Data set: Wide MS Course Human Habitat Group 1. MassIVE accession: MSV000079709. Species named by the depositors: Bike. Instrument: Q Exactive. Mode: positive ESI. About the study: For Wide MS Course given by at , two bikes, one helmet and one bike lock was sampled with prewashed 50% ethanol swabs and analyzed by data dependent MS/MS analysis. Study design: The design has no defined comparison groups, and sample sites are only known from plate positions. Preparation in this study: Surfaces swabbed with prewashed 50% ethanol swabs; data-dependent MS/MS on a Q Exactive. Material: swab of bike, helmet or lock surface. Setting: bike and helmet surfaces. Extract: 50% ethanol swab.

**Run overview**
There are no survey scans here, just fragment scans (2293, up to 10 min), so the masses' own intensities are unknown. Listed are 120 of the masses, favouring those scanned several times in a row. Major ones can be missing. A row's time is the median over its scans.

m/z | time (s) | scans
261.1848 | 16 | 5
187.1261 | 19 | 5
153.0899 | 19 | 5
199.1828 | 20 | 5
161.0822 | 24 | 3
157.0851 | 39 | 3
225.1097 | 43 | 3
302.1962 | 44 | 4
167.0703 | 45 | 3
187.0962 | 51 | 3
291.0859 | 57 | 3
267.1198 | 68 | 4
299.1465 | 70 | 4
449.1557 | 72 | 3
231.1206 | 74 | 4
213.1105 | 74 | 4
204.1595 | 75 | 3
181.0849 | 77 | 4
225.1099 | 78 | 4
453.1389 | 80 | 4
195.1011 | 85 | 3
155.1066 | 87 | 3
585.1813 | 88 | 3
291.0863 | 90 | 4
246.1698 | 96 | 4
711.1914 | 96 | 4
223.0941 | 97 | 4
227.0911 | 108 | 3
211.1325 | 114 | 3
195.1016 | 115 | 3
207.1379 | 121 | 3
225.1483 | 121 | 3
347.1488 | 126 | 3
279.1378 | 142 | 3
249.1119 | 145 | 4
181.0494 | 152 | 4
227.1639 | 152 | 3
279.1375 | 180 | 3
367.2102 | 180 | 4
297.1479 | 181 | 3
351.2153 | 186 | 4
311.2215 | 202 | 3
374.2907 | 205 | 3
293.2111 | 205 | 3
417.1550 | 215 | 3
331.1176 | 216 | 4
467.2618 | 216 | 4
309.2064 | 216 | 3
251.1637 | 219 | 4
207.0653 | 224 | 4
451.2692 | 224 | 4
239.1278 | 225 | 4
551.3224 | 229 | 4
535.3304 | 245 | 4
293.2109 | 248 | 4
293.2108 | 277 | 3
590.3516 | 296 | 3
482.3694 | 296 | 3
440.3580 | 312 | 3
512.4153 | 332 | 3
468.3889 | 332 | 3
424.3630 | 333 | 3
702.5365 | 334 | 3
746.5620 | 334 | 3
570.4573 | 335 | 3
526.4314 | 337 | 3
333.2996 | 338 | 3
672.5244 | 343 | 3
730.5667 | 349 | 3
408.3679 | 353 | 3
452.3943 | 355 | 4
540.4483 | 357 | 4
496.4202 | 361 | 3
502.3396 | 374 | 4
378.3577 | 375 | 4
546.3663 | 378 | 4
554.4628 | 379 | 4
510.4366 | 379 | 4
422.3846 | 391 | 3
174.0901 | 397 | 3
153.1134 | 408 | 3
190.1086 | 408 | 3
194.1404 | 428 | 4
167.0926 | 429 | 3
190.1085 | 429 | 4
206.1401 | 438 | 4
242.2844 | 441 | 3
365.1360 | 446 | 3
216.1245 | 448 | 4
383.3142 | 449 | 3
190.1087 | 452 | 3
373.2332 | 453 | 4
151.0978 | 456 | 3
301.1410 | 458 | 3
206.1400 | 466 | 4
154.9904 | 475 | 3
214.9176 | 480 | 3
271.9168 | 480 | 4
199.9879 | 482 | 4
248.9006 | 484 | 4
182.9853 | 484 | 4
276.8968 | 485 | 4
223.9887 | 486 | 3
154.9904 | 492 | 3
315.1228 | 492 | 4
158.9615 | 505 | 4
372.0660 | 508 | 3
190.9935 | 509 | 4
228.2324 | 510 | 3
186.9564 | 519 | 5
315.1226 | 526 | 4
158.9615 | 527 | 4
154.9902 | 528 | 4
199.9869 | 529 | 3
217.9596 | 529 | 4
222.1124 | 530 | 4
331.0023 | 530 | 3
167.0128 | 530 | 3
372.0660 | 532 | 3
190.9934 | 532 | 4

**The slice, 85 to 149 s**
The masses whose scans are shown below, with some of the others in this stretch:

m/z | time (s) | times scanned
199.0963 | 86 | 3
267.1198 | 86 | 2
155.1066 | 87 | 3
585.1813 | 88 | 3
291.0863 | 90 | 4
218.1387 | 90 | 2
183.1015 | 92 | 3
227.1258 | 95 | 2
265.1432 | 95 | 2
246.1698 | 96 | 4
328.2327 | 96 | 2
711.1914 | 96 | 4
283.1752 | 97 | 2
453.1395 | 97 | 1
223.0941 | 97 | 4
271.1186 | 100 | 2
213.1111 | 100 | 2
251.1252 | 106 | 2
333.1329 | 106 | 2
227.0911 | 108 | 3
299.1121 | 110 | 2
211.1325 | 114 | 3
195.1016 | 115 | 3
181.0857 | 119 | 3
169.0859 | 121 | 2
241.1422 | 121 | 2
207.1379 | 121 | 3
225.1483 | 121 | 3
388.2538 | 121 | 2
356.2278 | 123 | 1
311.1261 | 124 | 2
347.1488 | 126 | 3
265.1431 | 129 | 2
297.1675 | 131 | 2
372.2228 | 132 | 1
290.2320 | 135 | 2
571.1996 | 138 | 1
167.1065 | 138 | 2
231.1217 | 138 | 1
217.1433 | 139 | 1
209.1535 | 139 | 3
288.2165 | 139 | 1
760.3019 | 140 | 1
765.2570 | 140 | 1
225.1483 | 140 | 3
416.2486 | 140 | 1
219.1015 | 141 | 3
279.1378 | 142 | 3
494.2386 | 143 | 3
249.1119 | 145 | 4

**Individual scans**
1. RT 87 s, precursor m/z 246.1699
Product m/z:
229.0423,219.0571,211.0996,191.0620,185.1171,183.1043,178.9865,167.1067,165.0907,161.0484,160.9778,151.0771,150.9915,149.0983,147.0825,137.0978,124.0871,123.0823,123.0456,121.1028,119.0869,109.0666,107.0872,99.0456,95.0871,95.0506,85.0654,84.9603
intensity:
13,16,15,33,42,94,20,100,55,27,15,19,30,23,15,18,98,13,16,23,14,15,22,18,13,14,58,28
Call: Ion formula probably C12H24NO4+. Much of the strong signal is not assigned to this ion.

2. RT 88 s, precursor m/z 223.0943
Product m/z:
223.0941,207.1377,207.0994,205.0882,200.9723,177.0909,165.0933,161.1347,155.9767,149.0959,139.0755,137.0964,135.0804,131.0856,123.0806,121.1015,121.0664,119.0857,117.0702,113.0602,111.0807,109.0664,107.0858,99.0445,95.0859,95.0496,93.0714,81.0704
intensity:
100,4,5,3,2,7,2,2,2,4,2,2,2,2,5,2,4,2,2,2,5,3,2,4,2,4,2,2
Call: Ion formula probably C10H16NaO4+.

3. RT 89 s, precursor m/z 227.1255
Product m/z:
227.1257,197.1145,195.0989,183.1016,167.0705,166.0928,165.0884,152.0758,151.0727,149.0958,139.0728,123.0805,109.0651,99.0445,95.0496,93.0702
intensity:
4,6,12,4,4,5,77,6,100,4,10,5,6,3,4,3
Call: Losses from the precursor: CH4O to 195.0989. Formula candidates: C10H20NaO4+ 0.22. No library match.

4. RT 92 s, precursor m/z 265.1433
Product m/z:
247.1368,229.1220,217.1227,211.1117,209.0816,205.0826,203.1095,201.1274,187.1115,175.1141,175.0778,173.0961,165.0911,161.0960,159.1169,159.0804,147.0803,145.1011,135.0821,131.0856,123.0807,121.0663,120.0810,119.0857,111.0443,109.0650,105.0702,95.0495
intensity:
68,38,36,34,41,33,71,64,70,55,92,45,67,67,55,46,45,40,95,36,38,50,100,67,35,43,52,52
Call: Losses from the precursor: 2 H2O to 229.1220, C4H8 to 209.0816, CH2O2 + H2O to 201.1274, C6H10O4 to 119.0857. By mass alone: 159.1169 C12H15+, 145.1011 C11H13+, 131.0856 C10H11+, 120.0810 C8H10N+, 119.0857 C9H11+, 111.0443 C6H7O2+, 109.0650 C7H9O+, 105.0702 C8H9+, 95.0495 C6H7O+. No confident formula. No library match.

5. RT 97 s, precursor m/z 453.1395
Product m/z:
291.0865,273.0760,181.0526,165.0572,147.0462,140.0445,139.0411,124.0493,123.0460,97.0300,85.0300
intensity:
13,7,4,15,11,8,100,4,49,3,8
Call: Ion formula probably C21H25O11+. A better scan would help confirm this. Much of the strong signal is not assigned to this ion.

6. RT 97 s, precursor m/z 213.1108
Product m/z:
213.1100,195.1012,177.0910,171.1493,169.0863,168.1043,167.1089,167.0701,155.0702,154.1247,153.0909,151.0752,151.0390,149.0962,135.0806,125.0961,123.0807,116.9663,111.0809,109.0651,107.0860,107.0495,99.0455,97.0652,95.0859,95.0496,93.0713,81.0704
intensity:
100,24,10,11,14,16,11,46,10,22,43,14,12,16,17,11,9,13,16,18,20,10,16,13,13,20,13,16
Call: Losses from the precursor: H2O to 195.1012, 2 H2O to 177.0910, C2H6O to 167.0701, C2H4O2 to 153.0909. By mass alone: 169.0863 C9H13O3+, 155.0702 C8H11O3+, 149.0962 C10H13O+, 135.0806 C9H11O+, 125.0961 C8H13O+, 111.0809 C7H11O+, 109.0651 C7H9O+, 107.0860 C8H11+, 107.0495 C7H7O+, 97.0652 C6H9O+, 95.0859 C7H11+, 95.0496 C6H7O+, 81.0704 C6H9+. No confident formula. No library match.

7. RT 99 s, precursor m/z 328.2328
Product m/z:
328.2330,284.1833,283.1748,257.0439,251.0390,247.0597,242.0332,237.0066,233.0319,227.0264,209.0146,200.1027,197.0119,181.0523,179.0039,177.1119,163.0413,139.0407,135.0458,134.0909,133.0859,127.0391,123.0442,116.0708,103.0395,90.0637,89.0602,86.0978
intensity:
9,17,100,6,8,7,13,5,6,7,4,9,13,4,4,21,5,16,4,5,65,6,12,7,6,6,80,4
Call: [M+NH4]+ of C14H30O7; best candidate, uncertain: CCOCCOCCOCCOCCOCCOCCO. Estimated probability 0.58.
Peaks:
89.0602 = C4H9O2+
103.0395 = C4H7O3+
123.0442 = C7H7O2+
127.0391 = C6H7O3+
133.0859 = C6H13O3+
177.1119 = C8H17O4+
283.1748 = C12H27O7+ (loss of C2H7N)
328.2330 = C14H34NO7+ (precursor)
Possible structures for C14H30O7 [M+NH4]+ (probability):
CCOCCOCCOCCOCCOCCOCCO, p=58%
not listed, p=42%

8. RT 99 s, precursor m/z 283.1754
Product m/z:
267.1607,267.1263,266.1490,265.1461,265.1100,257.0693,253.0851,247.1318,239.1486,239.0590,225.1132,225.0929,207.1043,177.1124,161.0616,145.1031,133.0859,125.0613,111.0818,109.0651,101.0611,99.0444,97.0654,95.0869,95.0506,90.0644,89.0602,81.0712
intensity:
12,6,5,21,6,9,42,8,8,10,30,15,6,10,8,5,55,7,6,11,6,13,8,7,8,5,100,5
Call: [M+H]+ of C12H26O7, probably Hexaethylene glycol, OCCOCCOCCOCCOCCOCCO. Estimated probability 0.79. Likely class: Organooxygen compounds.
Peaks:
89.0602 = C4H9O2+ from *CCOCCO
97.0654 = C6H9O+
99.0444 = C5H7O2+
109.0651 = C7H9O+
133.0859 = C6H13O3+ from *CCOCCOCCO
177.1124 = C8H17O4+ from *CCOCCOCCOCCO
239.1486 = C10H23O6+ (loss of C2H4O)
Possible structures for C12H26O7 [M+H]+ (probability):
Hexaethylene glycol, OCCOCCOCCOCCOCCOCCO, p=79%
not listed, p=21%

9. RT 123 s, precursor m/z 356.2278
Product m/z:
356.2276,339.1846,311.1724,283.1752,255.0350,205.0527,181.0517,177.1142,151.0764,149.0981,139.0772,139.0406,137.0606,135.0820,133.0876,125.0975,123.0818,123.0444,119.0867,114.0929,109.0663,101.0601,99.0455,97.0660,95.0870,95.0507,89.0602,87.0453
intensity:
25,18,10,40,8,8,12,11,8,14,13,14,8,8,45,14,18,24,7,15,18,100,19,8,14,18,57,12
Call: Ion formula probably C15H34NO8+. A better scan would help confirm this.

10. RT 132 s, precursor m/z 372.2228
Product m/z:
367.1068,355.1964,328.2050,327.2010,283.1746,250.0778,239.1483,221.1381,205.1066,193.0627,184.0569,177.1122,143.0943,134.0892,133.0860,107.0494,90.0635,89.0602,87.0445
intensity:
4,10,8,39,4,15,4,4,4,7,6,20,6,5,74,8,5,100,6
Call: Ion formula probably C15H34NO9+. Estimated probability 0.67.
Peaks:
87.0445 = C4H7O2+
89.0602 = C4H9O2+
107.0494 = C7H7O+
133.0860 = C6H13O3+
177.1122 = C8H17O4+
239.1483 = C10H23O6+
283.1746 = C12H27O7+ (loss of C3H7NO2)
327.2010 = C14H31O8+ (loss of CH3NO)
355.1964 = C15H31O9+ (loss of NH3)
Possible structures for C15H30O9 [M+NH4]+ (probability):
O=C(O)CCOCCOCCOCCOCCOCCOCCO, p=19%
O=COCCOCCOCCOCCOCCOCCOCCO (in silico), p=5%
not listed, p=76%

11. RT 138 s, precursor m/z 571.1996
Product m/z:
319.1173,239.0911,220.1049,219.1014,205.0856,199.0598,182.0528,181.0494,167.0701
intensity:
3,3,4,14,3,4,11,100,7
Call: Likely formula C26H34O14 ([M+H]+, ion C26H35O14+). Estimated probability 0.88.
Peaks:
167.0701 = C9H11O3+
181.0494 = C9H9O4+
219.1014 = C13H15O3+

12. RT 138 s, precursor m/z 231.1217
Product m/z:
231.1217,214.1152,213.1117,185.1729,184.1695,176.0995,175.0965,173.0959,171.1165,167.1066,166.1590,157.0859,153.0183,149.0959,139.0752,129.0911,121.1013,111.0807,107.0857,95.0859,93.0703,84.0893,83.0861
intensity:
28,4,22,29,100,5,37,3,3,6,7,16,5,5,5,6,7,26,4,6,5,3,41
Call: Likely formula C11H18O5 ([M+H]+, ion C11H19O5+). Estimated probability 0.81.
Peaks:
83.0861 = C6H11+
93.0703 = C7H9+
95.0859 = C7H11+
111.0807 = C7H11O+
121.1013 = C9H13+
129.0911 = C7H13O2+
139.0752 = C8H11O2+ (loss of C3H8O3)
149.0959 = C10H13O+
157.0859 = C8H13O3+ (loss of C3H6O2)
167.1066 = C10H15O2+ (loss of CH2O2 + H2O)
175.0965 = C8H15O4+ (loss of C3H4O)
213.1117 = C11H17O4+ (loss of H2O)
231.1217 = C11H19O5+ (precursor)
Possible structures for C11H18O5 [M+H]+ (probability):
8-(oxiran-2-ylmethoxy)-8-oxooctanoic acid, O=C(O)CCCCCCC(=O)OCC1CO1, p=23%
not listed, p=77%

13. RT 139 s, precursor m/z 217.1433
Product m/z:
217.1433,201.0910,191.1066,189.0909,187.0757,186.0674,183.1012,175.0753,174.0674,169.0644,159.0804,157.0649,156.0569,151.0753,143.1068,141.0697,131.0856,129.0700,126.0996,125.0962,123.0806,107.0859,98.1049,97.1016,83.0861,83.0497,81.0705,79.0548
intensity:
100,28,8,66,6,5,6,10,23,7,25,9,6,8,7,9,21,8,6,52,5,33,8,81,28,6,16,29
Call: Likely formula C11H20O4 ([M+H]+, ion C11H21O4+). Estimated probability 0.81.
Peaks:
79.0548 = C6H7+
81.0705 = C6H9+
83.0497 = C5H7O+
83.0861 = C6H11+
97.1016 = C7H13+
107.0859 = C8H11+
125.0962 = C8H13O+ (loss of C3H8O3)
129.0700 = C10H9+
131.0856 = C10H11+
143.1068 = C8H15O2+ (loss of C3H6O2)
151.0753 = C9H11O2+
183.1012 = C10H15O3+
217.1433 = C11H21O4+ (precursor)

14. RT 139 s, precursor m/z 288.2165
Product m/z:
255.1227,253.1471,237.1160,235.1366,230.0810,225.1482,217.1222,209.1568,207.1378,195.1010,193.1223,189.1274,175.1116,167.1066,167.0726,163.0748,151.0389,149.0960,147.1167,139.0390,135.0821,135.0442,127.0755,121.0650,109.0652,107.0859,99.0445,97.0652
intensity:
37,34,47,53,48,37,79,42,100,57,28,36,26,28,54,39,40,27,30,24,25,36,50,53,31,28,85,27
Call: Likely formula C15H26O4 ([M+NH4]+, ion C15H30NO4+). A better scan would help confirm this. Estimated probability 0.75.
Peaks:
97.0652 = C6H9O+
99.0445 = C5H7O2+
107.0859 = C8H11+
109.0652 = C7H9O+
121.0650 = C8H9O+
127.0755 = C7H11O2+
135.0442 = C8H7O2+
139.0390 = C7H7O3+
147.1167 = C11H15+
149.0960 = C10H13O+
175.1116 = C12H15O+
189.1274 = C13H17O+
193.1223 = C12H17O2+
207.1378 = C13H19O2+
225.1482 = C13H21O3+

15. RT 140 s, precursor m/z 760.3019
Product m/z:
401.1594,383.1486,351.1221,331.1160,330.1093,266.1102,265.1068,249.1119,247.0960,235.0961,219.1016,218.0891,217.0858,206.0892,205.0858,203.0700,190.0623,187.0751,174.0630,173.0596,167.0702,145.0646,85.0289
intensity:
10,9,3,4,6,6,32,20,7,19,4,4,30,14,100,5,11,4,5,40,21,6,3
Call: Eleutheroside E, C34H46O18, [M+NH4]+, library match (level 2). SMILES COc1cc(C2OCC3C(c4cc(OC)c(OC5OC(CO)C(O)C(O)C5O)c(OC)c4)OCC23)cc(OC)c1OC1OC(CO)C(O)C(O)C1O Isomers are not excluded.
Peaks:
85.0289 = C4H5O2+
145.0646 = C10H9O+
167.0702 = C9H11O3+
173.0596 = C11H9O2+
187.0751 = C12H11O2+
190.0623 = C11H10O3+•
203.0700 = C12H11O3+
205.0858 = C12H13O3+
217.0858 = C13H13O3+
219.1016 = C13H15O3+
235.0961 = C13H15O4+
247.0960 = C14H15O4+
265.1068 = C14H17O5+
351.1221 = C21H19O5+
383.1486 = C22H23O6+
401.1594 = C22H25O7+

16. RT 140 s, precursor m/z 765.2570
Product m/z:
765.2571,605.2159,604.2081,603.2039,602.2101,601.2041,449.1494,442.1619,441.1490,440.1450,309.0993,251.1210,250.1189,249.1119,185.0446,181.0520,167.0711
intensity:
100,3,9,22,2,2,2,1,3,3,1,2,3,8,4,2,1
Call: Appears at about the same time as scan 15, and the two masses fit one molecule, C34H46O18, as [M+NH4]+ there and [M+Na]+ here. [M+Na]+ of C34H46O18; probably Eleutheroside E, COc1cc(C2OCC3C(c4cc(OC)c(OC5OC(CO)C(O)C(O)C5O)c(OC)c4)OCC23)cc(OC)c1OC1OC(CO)C(O)C(O)C1O or a near isomer. Estimated probability 0.82. Likely class: Lignan glycosides.
Peaks:
167.0711 = C9H11O3+
185.0446 = C8H9O5+
249.1119 = C14H17O4+
440.1450 = C22H25NaO8+•
449.1494 = C15H29O15+
603.2039 = C28H36NaO13+
765.2571 = C34H46NaO18+ (precursor)

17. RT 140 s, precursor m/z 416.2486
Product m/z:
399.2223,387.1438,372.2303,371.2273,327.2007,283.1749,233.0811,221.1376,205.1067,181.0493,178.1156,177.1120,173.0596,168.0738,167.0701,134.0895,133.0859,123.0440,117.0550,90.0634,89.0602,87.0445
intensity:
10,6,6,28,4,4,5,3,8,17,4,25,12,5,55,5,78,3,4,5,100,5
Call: Likely formula C17H34O10 ([M+NH4]+, ion C17H38NO10+). Estimated probability 0.78.
Peaks:
87.0445 = C4H7O2+
89.0602 = C4H9O2+
117.0550 = C5H9O3+
133.0859 = C6H13O3+
167.0701 = C9H11O3+
173.0596 = C11H9O2+
177.1120 = C8H17O4+
181.0493 = C9H9O4+
205.1067 = C9H17O5+
283.1749 = C12H27O7+
371.2273 = C16H35O9+ (loss of CH3NO)
399.2223 = C17H35O10+ (loss of NH3)
Possible structures for C17H34O10 [M+NH4]+ (probability):
O=C(O)CCOCCOCCOCCOCCOCCOCCOCCO, p=17%
O=COCCOCCOCCOCCOCCOCCOCCOCCO (in silico), p=8%
not listed, p=75%

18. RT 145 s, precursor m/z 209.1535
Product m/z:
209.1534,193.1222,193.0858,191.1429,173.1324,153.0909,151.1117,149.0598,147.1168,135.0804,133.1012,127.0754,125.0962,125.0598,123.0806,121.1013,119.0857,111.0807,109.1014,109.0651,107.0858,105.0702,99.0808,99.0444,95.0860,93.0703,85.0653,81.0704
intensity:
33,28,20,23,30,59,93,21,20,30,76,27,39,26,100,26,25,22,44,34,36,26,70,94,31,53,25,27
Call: Composition C13H21O2+; not identified further. Estimated probability 1.00.
Peaks:
81.0704 = C6H9+
85.0653 = C5H9O+
93.0703 = C7H9+
95.0860 = C7H11+
99.0444 = C5H7O2+
99.0808 = C6H11O+
105.0702 = C8H9+
107.0858 = C8H11+
109.0651 = C7H9O+
109.1014 = C8H13+
111.0807 = C7H11O+ (loss of C6H10O)
119.0857 = C9H11+ (loss of C4H10O2)
121.1013 = C9H13+ (loss of C4H8O2)
125.0598 = C7H9O2+ (loss of C6H12)
125.0962 = C8H13O+ (loss of C5H8O)
127.0754 = C7H11O2+ (loss of C6H10)
133.1012 = C10H13+ (loss of C3H8O2)
135.0804 = C9H11O+ (loss of C4H10O)
147.1168 = C11H15+ (loss of C2H6O2)
151.1117 = C10H15O+ (loss of C3H6O)
153.0909 = C9H13O2+ (loss of C4H8)
173.1324 = C13H17+ (loss of 2 H2O)
191.1429 = C13H19O+ (loss of H2O)
193.1222 = C12H17O2+ (loss of CH4)
209.1534 = C13H21O2+ (precursor)

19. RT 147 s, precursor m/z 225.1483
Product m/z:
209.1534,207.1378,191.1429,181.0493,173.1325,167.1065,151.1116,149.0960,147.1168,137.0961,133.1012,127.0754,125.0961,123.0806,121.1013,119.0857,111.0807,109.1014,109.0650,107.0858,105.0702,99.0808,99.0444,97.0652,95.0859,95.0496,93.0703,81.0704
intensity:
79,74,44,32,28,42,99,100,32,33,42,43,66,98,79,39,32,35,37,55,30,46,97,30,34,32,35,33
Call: Composition C13H21O3+; not identified further. Estimated probability 1.00.
Peaks:
81.0704 = C6H9+
93.0703 = C7H9+
95.0496 = C6H7O+
95.0859 = C7H11+
97.0652 = C6H9O+
99.0444 = C5H7O2+
99.0808 = C6H11O+
105.0702 = C8H9+
107.0858 = C8H11+
109.0650 = C7H9O+
109.1014 = C8H13+
111.0807 = C7H11O+
119.0857 = C9H11+
121.1013 = C9H13+
125.0961 = C8H13O+
127.0754 = C7H11O2+ (loss of C6H10O)
133.1012 = C10H13+ (loss of C3H8O3)
137.0961 = C9H13O+ (loss of C4H8O2)
147.1168 = C11H15+ (loss of C2H6O3)
149.0960 = C10H13O+ (loss of C3H8O2)
151.1116 = C10H15O+ (loss of C3H6O2)
167.1065 = C10H15O2+ (loss of C3H6O)
207.1378 = C13H19O2+ (loss of H2O)

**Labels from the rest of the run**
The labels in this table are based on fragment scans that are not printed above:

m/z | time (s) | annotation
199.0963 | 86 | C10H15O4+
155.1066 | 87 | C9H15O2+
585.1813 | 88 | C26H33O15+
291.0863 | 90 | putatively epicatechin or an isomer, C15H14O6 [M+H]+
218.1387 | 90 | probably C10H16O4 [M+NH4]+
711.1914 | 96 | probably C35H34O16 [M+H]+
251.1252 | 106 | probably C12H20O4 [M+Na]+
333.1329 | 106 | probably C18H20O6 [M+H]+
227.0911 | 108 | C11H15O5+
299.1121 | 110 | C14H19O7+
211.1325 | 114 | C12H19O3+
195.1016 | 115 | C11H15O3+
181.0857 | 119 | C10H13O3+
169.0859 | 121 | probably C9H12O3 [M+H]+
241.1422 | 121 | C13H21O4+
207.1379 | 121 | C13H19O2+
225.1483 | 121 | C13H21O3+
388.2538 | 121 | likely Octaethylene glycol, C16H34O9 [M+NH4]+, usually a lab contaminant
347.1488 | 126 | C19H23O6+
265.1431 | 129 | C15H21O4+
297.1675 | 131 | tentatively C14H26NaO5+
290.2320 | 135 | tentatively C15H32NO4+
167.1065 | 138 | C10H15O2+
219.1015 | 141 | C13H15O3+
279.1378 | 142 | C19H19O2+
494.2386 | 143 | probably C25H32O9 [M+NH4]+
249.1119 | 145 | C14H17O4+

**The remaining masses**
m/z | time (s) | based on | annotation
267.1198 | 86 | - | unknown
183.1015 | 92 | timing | probably [M+H-H2O]+ of the molecule that gives 218.1387 (C10H16O4)
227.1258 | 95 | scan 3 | unknown
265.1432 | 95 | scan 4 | unknown
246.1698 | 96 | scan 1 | tentatively C12H24NO4+ (the spectrum may be mixed)
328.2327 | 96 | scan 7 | tentatively CCOCCOCCOCCOCCOCCOCCO, C14H30O7 [M+NH4]+, usually a lab contaminant
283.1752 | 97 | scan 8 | likely Hexaethylene glycol, C12H26O7 [M+H]+, usually a lab contaminant
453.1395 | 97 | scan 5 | tentatively C21H25O11+ (the spectrum may be mixed)
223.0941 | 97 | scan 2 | tentatively C10H16NaO4+
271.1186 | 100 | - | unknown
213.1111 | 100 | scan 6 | unknown
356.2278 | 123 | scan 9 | tentatively C15H34NO8+
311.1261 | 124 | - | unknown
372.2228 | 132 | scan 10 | tentatively C15H34NO9+
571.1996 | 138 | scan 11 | probably C26H34O14 [M+H]+
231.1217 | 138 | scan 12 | probably C11H18O5 [M+H]+
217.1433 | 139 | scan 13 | probably C11H20O4 [M+H]+
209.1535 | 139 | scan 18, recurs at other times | C13H21O2+ (perhaps background, or a peak's tail)
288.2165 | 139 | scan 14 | probably C15H26O4 [M+NH4]+
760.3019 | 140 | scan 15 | putatively Eleutheroside E or an isomer, C34H46O18 [M+NH4]+
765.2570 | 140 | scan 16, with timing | probably [M+Na]+ of the molecule that gives 760.3019 (putatively Eleutheroside E or an isomer)
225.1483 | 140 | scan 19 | C13H21O3+
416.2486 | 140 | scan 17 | probably C17H34O10 [M+NH4]+

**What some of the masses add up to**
- At 90 s, 2 masses probably come from one molecule, C10H16O4: 218.1387 [M+NH4]+ and 183.1015 [M+H-H2O]+.
- At 140 s, 2 masses probably come from one molecule, putatively Eleutheroside E or an isomer (C34H46O18): 760.3019 [M+NH4]+ and 765.2570 [M+Na]+.